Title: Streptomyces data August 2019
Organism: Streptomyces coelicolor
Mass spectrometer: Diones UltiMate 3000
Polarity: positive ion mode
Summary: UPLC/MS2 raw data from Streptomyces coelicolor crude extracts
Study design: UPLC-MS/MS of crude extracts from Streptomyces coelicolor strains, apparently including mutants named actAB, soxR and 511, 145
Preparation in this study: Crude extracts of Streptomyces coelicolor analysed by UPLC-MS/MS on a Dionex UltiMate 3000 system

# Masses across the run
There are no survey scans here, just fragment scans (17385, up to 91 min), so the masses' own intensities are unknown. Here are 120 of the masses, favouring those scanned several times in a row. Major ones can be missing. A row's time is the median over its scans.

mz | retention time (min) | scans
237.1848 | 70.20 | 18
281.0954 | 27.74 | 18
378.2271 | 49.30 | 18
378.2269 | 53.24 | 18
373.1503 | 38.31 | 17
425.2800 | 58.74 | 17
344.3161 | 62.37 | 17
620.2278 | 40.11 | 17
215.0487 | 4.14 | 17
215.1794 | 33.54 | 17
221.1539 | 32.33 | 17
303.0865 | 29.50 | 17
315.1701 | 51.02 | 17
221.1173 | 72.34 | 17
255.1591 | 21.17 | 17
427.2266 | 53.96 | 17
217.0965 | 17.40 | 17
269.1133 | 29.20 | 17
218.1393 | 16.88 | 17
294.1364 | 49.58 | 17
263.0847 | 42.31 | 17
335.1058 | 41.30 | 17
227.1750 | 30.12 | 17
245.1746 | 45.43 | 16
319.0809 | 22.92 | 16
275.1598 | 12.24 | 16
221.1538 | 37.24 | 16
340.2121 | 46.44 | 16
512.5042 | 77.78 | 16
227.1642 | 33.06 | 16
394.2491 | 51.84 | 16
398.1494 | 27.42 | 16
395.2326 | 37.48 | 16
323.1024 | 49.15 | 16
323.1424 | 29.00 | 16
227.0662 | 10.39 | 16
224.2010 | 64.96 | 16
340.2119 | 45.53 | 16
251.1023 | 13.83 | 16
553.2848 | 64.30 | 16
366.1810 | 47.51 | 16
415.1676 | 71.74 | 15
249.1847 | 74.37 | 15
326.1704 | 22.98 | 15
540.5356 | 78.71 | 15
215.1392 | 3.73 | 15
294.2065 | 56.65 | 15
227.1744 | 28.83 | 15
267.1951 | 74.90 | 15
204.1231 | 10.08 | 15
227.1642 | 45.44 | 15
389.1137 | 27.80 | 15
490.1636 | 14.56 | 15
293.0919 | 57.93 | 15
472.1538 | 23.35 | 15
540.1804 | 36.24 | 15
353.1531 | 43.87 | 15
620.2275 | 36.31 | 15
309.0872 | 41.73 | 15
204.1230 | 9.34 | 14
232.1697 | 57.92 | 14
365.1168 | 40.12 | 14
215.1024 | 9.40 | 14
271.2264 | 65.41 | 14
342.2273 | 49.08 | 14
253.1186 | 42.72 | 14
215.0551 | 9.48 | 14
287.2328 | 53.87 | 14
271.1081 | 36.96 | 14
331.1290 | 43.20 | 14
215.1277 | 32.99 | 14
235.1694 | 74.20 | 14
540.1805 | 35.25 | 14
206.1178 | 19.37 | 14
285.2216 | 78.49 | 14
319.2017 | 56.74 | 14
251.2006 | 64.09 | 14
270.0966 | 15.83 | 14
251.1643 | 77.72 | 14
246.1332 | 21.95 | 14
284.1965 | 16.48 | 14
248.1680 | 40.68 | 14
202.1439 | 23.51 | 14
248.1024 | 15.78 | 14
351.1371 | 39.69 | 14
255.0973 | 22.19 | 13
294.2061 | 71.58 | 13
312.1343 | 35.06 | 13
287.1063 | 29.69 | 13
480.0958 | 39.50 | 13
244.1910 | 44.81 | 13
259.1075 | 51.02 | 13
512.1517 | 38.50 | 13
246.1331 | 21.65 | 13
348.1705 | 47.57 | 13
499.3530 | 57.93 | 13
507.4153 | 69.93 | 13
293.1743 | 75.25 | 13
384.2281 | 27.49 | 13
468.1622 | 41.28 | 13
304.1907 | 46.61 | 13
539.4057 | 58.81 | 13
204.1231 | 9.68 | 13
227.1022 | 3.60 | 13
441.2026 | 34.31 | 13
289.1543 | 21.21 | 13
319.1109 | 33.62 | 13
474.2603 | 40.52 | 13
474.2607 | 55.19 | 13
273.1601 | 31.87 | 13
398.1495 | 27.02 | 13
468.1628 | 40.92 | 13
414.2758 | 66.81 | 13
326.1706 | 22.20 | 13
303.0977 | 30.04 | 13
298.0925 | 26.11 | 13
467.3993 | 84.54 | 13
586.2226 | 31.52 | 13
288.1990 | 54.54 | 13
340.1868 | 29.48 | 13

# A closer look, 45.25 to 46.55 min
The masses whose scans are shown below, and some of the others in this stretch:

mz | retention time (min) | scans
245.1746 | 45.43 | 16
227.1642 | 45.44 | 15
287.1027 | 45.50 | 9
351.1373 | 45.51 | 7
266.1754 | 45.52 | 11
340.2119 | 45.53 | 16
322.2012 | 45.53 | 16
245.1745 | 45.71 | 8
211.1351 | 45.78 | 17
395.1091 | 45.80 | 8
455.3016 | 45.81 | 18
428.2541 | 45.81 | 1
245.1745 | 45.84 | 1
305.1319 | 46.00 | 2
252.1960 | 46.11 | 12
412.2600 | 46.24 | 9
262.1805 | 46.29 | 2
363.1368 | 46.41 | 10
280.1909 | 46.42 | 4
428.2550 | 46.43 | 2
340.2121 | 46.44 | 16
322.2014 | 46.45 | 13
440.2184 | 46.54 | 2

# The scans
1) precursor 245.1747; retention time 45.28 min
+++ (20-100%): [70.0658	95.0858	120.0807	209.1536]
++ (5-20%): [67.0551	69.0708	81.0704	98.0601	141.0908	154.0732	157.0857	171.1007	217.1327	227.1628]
Mass differences fit H2O to 227.1628, 2 H2O to 209.1536. Low-mass fragments fit 120.0807 C8H10N+, 95.0858 C7H11+, 81.0704 C6H9+, 70.0658 C4H8N+, 69.0708 C5H9+, 67.0551 C5H7+. Often a marker: 120.0807 (phenylalanine immonium), 70.0658 (proline immonium); isomers are possible. Formula: undetermined. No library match.

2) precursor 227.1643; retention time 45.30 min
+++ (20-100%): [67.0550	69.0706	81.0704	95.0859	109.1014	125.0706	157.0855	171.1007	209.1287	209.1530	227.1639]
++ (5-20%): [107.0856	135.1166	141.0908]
Mass differences fit H2O to 209.1530, C4H8 to 171.1007. Low-mass fragments fit 135.1166 C10H15+, 109.1014 C8H13+, 107.0856 C8H11+, 95.0859 C7H11+, 81.0704 C6H9+, 69.0706 C5H9+, 67.0550 C5H7+. Formula: undetermined. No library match.

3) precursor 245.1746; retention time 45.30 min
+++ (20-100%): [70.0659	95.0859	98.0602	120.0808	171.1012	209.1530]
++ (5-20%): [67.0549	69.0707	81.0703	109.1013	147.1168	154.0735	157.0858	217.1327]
Mass differences fit 2 H2O to 209.1530. Low-mass fragments fit 120.0808 C8H10N+, 109.1013 C8H13+, 95.0859 C7H11+, 81.0703 C6H9+, 70.0659 C4H8N+, 69.0707 C5H9+, 67.0549 C5H7+. Often a marker: 120.0808 (phenylalanine immonium), 70.0659 (proline immonium); isomers are possible. Formula: undetermined. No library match.

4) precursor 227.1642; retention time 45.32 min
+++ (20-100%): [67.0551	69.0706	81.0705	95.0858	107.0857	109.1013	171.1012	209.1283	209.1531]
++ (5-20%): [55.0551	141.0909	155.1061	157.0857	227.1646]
Mass differences fit H2O to 209.1531, C4H8 to 171.1012. Low-mass fragments fit 109.1013 C8H13+, 107.0857 C8H11+, 95.0858 C7H11+, 81.0705 C6H9+, 69.0706 C5H9+, 67.0551 C5H7+, 55.0551 C4H7+. Formula: undetermined. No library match.

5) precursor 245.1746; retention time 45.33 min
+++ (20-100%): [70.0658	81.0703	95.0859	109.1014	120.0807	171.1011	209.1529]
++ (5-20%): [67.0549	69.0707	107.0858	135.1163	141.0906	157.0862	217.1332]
Mass differences fit 2 H2O to 209.1529. Low-mass fragments fit 120.0807 C8H10N+, 109.1014 C8H13+, 95.0859 C7H11+, 81.0703 C6H9+, 70.0658 C4H8N+, 69.0707 C5H9+, 67.0549 C5H7+. Often a marker: 120.0807 (phenylalanine immonium), 70.0658 (proline immonium); isomers are possible. Formula: undetermined. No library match.

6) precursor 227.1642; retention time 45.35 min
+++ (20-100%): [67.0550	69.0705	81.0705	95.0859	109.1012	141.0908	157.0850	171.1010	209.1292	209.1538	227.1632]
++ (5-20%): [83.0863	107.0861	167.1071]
Mass differences fit H2O to 209.1538, C4H8 to 171.1010. Low-mass fragments fit 109.1012 C8H13+, 107.0861 C8H11+, 95.0859 C7H11+, 83.0863 C6H11+, 81.0705 C6H9+, 69.0705 C5H9+, 67.0550 C5H7+. Formula: undetermined. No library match.

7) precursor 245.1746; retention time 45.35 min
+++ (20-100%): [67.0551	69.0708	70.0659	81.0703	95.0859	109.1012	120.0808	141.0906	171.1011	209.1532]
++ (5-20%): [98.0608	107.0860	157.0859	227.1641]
Mass differences fit H2O to 227.1641, 2 H2O to 209.1532. Low-mass fragments fit 120.0808 C8H10N+, 109.1012 C8H13+, 95.0859 C7H11+, 81.0703 C6H9+, 70.0659 C4H8N+, 69.0708 C5H9+, 67.0551 C5H7+. Often a marker: 120.0808 (phenylalanine immonium), 70.0659 (proline immonium); isomers are possible. Formula: undetermined. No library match.

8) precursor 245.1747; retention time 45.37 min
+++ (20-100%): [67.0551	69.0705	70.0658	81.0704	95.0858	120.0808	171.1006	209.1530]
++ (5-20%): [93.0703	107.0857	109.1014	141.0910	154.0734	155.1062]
Mass differences fit 2 H2O to 209.1530. Low-mass fragments fit 120.0808 C8H10N+, 109.1014 C8H13+, 95.0858 C7H11+, 81.0704 C6H9+, 70.0658 C4H8N+, 69.0705 C5H9+, 67.0551 C5H7+. Often a marker: 120.0808 (phenylalanine immonium), 70.0658 (proline immonium); isomers are possible. Formula: undetermined. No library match.

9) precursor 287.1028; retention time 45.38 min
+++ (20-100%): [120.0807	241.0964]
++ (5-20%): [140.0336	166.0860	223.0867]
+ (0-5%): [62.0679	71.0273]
[M+H]+ of C15H14N2O4; best candidate, uncertain: O=C(NC(Cc1ccccc1)C(=O)O)c1ncccc1O. (p = 0.69).
Structure candidates for C15H14N2O4 [M+H]+, most likely first: O=C(NC(Cc1ccccc1)C(=O)O)c1ncccc1O: 69% | other: 31%
Peak assignments: 241.0964 = C14H13N2O2+ | 223.0867 = C14H11N2O+ | 166.0860 = C9H12NO2+ | 140.0336 = C6H6NO3+ | 120.0807 = C8H10N+

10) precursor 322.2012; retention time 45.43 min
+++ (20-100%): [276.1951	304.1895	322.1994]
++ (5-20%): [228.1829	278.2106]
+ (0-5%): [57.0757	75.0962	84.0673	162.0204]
Ion formula C18H28NO4+; adduct and structure open. (p = 1.00).
Peak assignments: 322.1994 = precursor | 304.1895 = C18H26NO3+ | 278.2106 = C17H28NO2+ | 276.1951 = C17H26NO2+

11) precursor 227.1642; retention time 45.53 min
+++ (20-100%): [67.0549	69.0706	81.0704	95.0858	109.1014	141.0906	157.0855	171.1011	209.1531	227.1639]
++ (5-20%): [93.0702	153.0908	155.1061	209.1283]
Ion formula C13H23O3+; adduct and structure open. (p = 1.00).
Peak assignments: 227.1639 = precursor | 209.1531 = C13H21O2+ | 171.1011 = C9H15O3+ | 157.0855 = C8H13O3+ | 155.1061 = C9H15O2+ | 153.0908 = C9H13O2+ | 141.0906 = C8H13O2+ | 109.1014 = C8H13+ | 95.0858 = C7H11+ | 93.0702 = C7H9+ | 81.0704 = C6H9+ | 69.0706 = C5H9+ | 67.0549 = C5H7+

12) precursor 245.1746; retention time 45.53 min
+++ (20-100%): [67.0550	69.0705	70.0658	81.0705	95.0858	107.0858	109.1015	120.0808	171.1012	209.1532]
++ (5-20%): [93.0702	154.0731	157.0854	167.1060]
Mass differences fit 2 H2O to 209.1532. Low-mass fragments fit 120.0808 C8H10N+, 109.1015 C8H13+, 95.0858 C7H11+, 81.0705 C6H9+, 70.0658 C4H8N+, 69.0705 C5H9+, 67.0550 C5H7+. Often a marker: 120.0808 (phenylalanine immonium), 70.0658 (proline immonium); isomers are possible. Formula: undetermined. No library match.

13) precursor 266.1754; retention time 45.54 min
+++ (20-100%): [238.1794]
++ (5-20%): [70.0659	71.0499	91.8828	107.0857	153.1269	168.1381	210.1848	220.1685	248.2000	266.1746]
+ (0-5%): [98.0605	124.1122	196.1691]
Ion formula C15H24NO3+; adduct and structure open. (p = 1.00).
Peak assignments: 266.1746 = precursor | 238.1794 = C14H24NO2+ | 220.1685 = C14H22NO+ | 210.1848 = C13H24NO+ | 196.1691 = C12H22NO+ | 168.1381 = C10H18NO+ | 153.1269 = C10H17O+ | 124.1122 = C8H14N+ | 107.0857 = C8H11+ | 98.0605 = C5H8NO+ | 71.0499 = C4H7O+ | 70.0659 = C4H8N+

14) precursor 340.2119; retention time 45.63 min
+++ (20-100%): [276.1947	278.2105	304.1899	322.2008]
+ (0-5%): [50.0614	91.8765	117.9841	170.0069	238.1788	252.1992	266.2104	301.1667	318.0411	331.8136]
Ion C18H30NO5+, likely [M+H]+ of C18H29NO5; structure open. (p = 0.96).
Peak assignments: 322.2008 = C18H28NO4+ | 304.1899 = C18H26NO3+ | 278.2105 = C17H28NO2+ | 276.1947 = C17H26NO2+ | 266.2104 = C16H28NO2+ | 238.1788 = C14H24NO2+

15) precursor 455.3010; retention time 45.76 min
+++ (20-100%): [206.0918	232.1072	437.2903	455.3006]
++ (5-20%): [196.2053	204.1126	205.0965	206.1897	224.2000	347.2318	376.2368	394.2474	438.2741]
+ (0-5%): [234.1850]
Ion formula C26H39N4O3+; adduct and structure open. (p = 0.90).
Peak assignments: 455.3006 = precursor | 438.2741 = C26H36N3O3+ | 437.2903 = C26H37N4O2+ | 394.2474 = C24H32N3O2+ | 376.2368 = C24H30N3O+ | 347.2318 = C20H31N2O3+ | 234.1850 = C15H24NO+ | 232.1072 = C12H14N3O2+ | 224.2000 = C14H26NO+ | 206.1897 = C14H24N+ | 206.0918 = C10H12N3O2+ | 205.0965 = C11H13N2O2+ | 204.1126 = C11H14N3O+ | 196.2053 = C13H26N+

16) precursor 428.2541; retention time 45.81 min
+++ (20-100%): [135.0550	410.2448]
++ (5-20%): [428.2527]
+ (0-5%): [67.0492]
Ion C24H34N3O4+, likely [M+H]+ of C24H33N3O4; structure open. (p = 0.83).
Peak assignments: 428.2527 = precursor | 410.2448 = C24H32N3O3+ | 135.0550 = C7H7N2O+

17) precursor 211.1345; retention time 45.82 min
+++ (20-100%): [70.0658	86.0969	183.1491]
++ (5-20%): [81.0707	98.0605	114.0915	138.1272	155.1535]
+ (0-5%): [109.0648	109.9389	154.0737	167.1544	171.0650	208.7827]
Low-mass fragments fit 86.0969 C5H12N+, 81.0707 C6H9+. Often a marker: 86.0969 (leucine or isoleucine immonium); isomers are possible. Formula: undetermined. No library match.

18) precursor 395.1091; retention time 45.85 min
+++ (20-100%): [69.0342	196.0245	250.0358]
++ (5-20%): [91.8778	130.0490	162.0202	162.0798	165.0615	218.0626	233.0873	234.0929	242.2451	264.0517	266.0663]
Ion C18H23N2O4S2+, likely [M+H]+ of C18H22N2O4S2; structure open. (p = 0.84).
Peak assignments: 266.0663 = C13H16NOS2+ | 264.0517 = C13H14NOS2+ | 250.0358 = C12H12NOS2+ | 218.0626 = C12H12NOS+ | 196.0245 = C9H10NS2+ | 162.0202 = C5H8NO3S+ | 130.0490 = C5H8NO3+ | 69.0342 = C4H5O+

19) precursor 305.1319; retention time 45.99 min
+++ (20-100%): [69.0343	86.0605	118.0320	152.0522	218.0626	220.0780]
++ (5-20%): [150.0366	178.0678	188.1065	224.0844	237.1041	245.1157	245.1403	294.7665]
Ion formula C16H21N2O2S+; adduct and structure open. (p = 0.93).
Peak assignments: 237.1041 = C12H17N2OS+ | 220.0780 = C12H14NOS+ | 218.0626 = C12H12NOS+ | 188.1065 = C12H14NO+ | 178.0678 = C10H12NS+ | 152.0522 = C8H10NS+ | 150.0366 = C8H8NS+ | 118.0320 = C4H8NOS+ | 86.0605 = C4H8NO+ | 69.0343 = C4H5O+

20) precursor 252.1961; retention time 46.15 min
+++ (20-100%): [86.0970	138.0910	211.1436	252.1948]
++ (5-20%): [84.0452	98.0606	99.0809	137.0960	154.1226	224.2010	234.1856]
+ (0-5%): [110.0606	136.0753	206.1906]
Ion formula probably C15H26NO2+. (p = 0.85).
Peak assignments: 252.1948 = precursor | 234.1856 = C15H24NO+ | 224.2010 = C14H26NO+ | 206.1906 = C14H24N+ | 154.1226 = C9H16NO+ | 138.0910 = C8H12NO+ | 137.0960 = C9H13O+ | 136.0753 = C8H10NO+ | 110.0606 = C6H8NO+ | 99.0809 = C6H11O+ | 98.0606 = C5H8NO+ | 86.0970 = C5H12N+ | 84.0452 = C4H6NO+

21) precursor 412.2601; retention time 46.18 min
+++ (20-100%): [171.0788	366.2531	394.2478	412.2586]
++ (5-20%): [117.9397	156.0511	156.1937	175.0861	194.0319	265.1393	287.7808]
Mass differences fit H2O to 394.2478, CH2O2 to 366.2531. Formula: undetermined. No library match.

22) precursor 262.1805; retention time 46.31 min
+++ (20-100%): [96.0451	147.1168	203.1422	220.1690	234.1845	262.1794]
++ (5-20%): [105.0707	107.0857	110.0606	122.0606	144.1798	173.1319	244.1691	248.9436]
Ion formula C16H24NO2+; adduct and structure open. (p = 0.98).
Peak assignments: 262.1794 = precursor | 244.1691 = C16H22NO+ | 234.1845 = C15H24NO+ | 220.1690 = C14H22NO+ | 203.1422 = C14H19O+ | 173.1319 = C13H17+ | 147.1168 = C11H15+ | 122.0606 = C7H8NO+ | 110.0606 = C6H8NO+ | 107.0857 = C8H11+ | 105.0707 = C8H9+ | 96.0451 = C5H6NO+

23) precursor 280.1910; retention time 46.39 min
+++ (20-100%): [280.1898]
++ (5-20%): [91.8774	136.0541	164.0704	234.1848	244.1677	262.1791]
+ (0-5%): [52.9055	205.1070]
Ion formula probably C16H26NO3+. (p = 0.88).
Structure candidates for C16H25NO3 [M+H]+, most likely first: Serratine, CC1(O)CC(O)C23CCCN4CCCC42C(=O)CC3C1: 12% | CC1CC(O)C23CCCN4CCCC42C(=O)CC3C1O: 11% | CC1CC2C(=O)CC3CCCN4CCC(O)C2(O)C34C1: 8% | other: 69%
Peak assignments: 280.1898 = precursor | 262.1791 = C16H24NO2+ | 244.1677 = C16H22NO+ | 234.1848 = C15H24NO+ | 164.0704 = C9H10NO2+

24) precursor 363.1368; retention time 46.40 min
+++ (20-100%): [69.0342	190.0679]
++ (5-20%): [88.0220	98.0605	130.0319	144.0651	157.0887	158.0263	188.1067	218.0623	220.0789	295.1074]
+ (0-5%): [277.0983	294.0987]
Ion C18H23N2O4S+, likely [M+H]+ of C18H22N2O4S; structure open. (p = 0.75).
Peak assignments: 295.1074 = C17H15N2O3+ | 220.0789 = C12H14NOS+ | 218.0623 = C12H12NOS+ | 190.0679 = C11H12NS+ | 188.1067 = C12H14NO+ | 158.0263 = C6H8NO2S+ | 144.0651 = C6H10NO3+ | 130.0319 = C5H8NOS+ | 98.0605 = C5H8NO+ | 88.0220 = C3H6NS+ | 69.0342 = C4H5O+

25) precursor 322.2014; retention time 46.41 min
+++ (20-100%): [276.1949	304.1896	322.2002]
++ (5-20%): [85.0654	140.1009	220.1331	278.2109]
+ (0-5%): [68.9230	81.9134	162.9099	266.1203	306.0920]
Ion formula C18H28NO4+; adduct and structure open. (p = 1.00).
Peak assignments: 322.2002 = precursor | 304.1896 = C18H26NO3+ | 278.2109 = C17H28NO2+ | 276.1949 = C17H26NO2+ | 220.1331 = C13H18NO2+ | 85.0654 = C5H9O+

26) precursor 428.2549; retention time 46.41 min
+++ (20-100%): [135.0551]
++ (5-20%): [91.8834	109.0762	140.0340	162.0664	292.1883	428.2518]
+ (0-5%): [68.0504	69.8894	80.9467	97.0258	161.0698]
Ion formula probably C24H34N3O4+. (p = 0.53).
Peak assignments: 428.2518 = precursor | 292.1883 = C17H26NO3+ | 162.0664 = C8H8N3O+ | 161.0698 = C9H9N2O+ | 140.0340 = C6H6NO3+ | 135.0551 = C7H7N2O+ | 109.0762 = C6H9N2+

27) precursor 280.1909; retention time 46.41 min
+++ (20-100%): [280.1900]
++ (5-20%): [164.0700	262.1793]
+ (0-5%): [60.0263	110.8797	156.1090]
Ion C16H26NO3+, likely [M+H]+ of C16H25NO3; structure open. (p = 0.80).
Structure candidates for C16H25NO3 [M+H]+, most likely first: CC1CC(O)C23CCCN4CCCC42C(=O)CC3C1O: 5% | CC1CC(O)C2(CCCN3CCCC32)C2CC(=O)OC12: 5% | CCCCC(O)(CC)CN(C)c1ccc(C(=O)O)cc1 (in silico): 5% | CC1CC2(O)C(O)C(=O)C3CCCN4CCCC2C34C1: 3% | other: 82%
Peak assignments: 280.1900 = precursor | 262.1793 = C16H24NO2+ | 164.0700 = C9H10NO2+

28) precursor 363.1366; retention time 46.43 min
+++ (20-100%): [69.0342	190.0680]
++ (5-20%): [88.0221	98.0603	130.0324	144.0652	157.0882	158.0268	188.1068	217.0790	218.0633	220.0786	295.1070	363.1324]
Ion C18H23N2O4S+, likely [M+H]+ of C18H22N2O4S; structure open. (p = 0.75).
Peak assignments: 363.1324 = precursor | 295.1070 = C17H15N2O3+ | 220.0786 = C12H14NOS+ | 218.0633 = C12H12NOS+ | 217.0790 = C12H13N2S+ | 190.0680 = C11H12NS+ | 188.1068 = C12H14NO+ | 158.0268 = C6H8NO2S+ | 144.0652 = C6H10NO3+ | 130.0324 = C5H8NOS+ | 98.0603 = C5H8NO+ | 88.0221 = C3H6NS+ | 69.0342 = C4H5O+

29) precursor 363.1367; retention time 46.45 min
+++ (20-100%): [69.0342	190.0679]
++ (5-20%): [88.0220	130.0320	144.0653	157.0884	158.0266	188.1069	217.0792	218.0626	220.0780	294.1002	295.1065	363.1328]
Ion C18H23N2O4S+, likely [M+H]+ of C18H22N2O4S; structure open. (p = 0.75).
Peak assignments: 363.1328 = precursor | 295.1065 = C17H15N2O3+ | 220.0780 = C12H14NOS+ | 218.0626 = C12H12NOS+ | 217.0792 = C12H13N2S+ | 190.0679 = C11H12NS+ | 188.1069 = C12H14NO+ | 158.0266 = C6H8NO2S+ | 144.0653 = C6H10NO3+ | 130.0320 = C5H8NOS+ | 88.0220 = C3H6NS+ | 69.0342 = C4H5O+

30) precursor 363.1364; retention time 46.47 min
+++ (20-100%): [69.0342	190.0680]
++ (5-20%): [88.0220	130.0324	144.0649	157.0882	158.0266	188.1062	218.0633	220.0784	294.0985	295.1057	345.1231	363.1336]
Ion C18H23N2O4S+, likely [M+H]+ of C18H22N2O4S; structure open. (p = 0.74).
Peak assignments: 363.1336 = precursor | 345.1231 = C18H21N2O3S+ | 295.1057 = C17H15N2O3+ | 220.0784 = C12H14NOS+ | 218.0633 = C12H12NOS+ | 190.0680 = C11H12NS+ | 188.1062 = C12H14NO+ | 158.0266 = C6H8NO2S+ | 144.0649 = C6H10NO3+ | 130.0324 = C5H8NOS+ | 88.0220 = C3H6NS+ | 69.0342 = C4H5O+

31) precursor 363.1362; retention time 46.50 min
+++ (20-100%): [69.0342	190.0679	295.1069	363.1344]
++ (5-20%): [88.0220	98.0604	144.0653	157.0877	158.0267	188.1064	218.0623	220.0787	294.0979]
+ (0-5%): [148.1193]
Ion C18H23N2O4S+, likely [M+H]+ of C18H22N2O4S; structure open. (p = 0.74).
Peak assignments: 363.1344 = precursor | 295.1069 = C17H15N2O3+ | 220.0787 = C12H14NOS+ | 218.0623 = C12H12NOS+ | 190.0679 = C11H12NS+ | 188.1064 = C12H14NO+ | 158.0267 = C6H8NO2S+ | 144.0653 = C6H10NO3+ | 98.0604 = C5H8NO+ | 88.0220 = C3H6NS+ | 69.0342 = C4H5O+

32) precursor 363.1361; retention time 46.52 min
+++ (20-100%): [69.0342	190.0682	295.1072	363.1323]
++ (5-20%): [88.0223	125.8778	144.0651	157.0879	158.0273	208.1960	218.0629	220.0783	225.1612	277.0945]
Ion C18H23N2O4S+, likely [M+H]+ of C18H22N2O4S; structure open. (p = 0.73).
Peak assignments: 295.1072 = C17H15N2O3+ | 277.0945 = C17H13N2O2+ | 220.0783 = C12H14NOS+ | 218.0629 = C12H12NOS+ | 190.0682 = C11H12NS+ | 158.0273 = C6H8NO2S+ | 144.0651 = C6H10NO3+ | 88.0223 = C3H6NS+ | 69.0342 = C4H5O+

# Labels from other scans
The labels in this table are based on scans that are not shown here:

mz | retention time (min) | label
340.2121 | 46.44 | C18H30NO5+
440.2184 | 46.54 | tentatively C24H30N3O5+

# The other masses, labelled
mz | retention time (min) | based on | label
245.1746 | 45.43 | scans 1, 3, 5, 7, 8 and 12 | unknown
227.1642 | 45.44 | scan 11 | C13H23O3+
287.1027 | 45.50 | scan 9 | tentatively O=C(NC(Cc1ccccc1)C(=O)O)c1ncccc1O, C15H14N2O4 [M+H]+
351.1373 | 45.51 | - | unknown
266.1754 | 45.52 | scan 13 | C15H24NO3+
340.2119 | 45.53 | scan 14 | probably C18H29NO5 [M+H]+
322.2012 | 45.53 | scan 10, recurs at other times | C18H28NO4+ (perhaps background, or a peak's tail)
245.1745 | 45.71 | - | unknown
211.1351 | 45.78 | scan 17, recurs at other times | unknown (perhaps background, or a peak's tail)
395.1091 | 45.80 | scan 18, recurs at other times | probably C18H22N2O4S2 [M+H]+ (perhaps background, or a peak's tail)
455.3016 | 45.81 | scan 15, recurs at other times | C26H39N4O3+ (perhaps background, or a peak's tail)
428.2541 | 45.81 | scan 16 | probably C24H33N3O4 [M+H]+
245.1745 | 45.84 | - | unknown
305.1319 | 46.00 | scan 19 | C16H21N2O2S+
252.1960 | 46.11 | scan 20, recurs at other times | tentatively C15H26NO2+ (perhaps background, or a peak's tail)
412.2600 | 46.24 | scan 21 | unknown
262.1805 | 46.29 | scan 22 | C16H24NO2+
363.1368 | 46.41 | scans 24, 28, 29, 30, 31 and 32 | probably C18H22N2O4S [M+H]+
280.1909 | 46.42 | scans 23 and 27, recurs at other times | probably C16H25NO3 [M+H]+ (perhaps background, or a peak's tail)
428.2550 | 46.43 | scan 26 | tentatively C24H34N3O4+
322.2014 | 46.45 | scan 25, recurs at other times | C18H28NO4+ (perhaps background, or a peak's tail)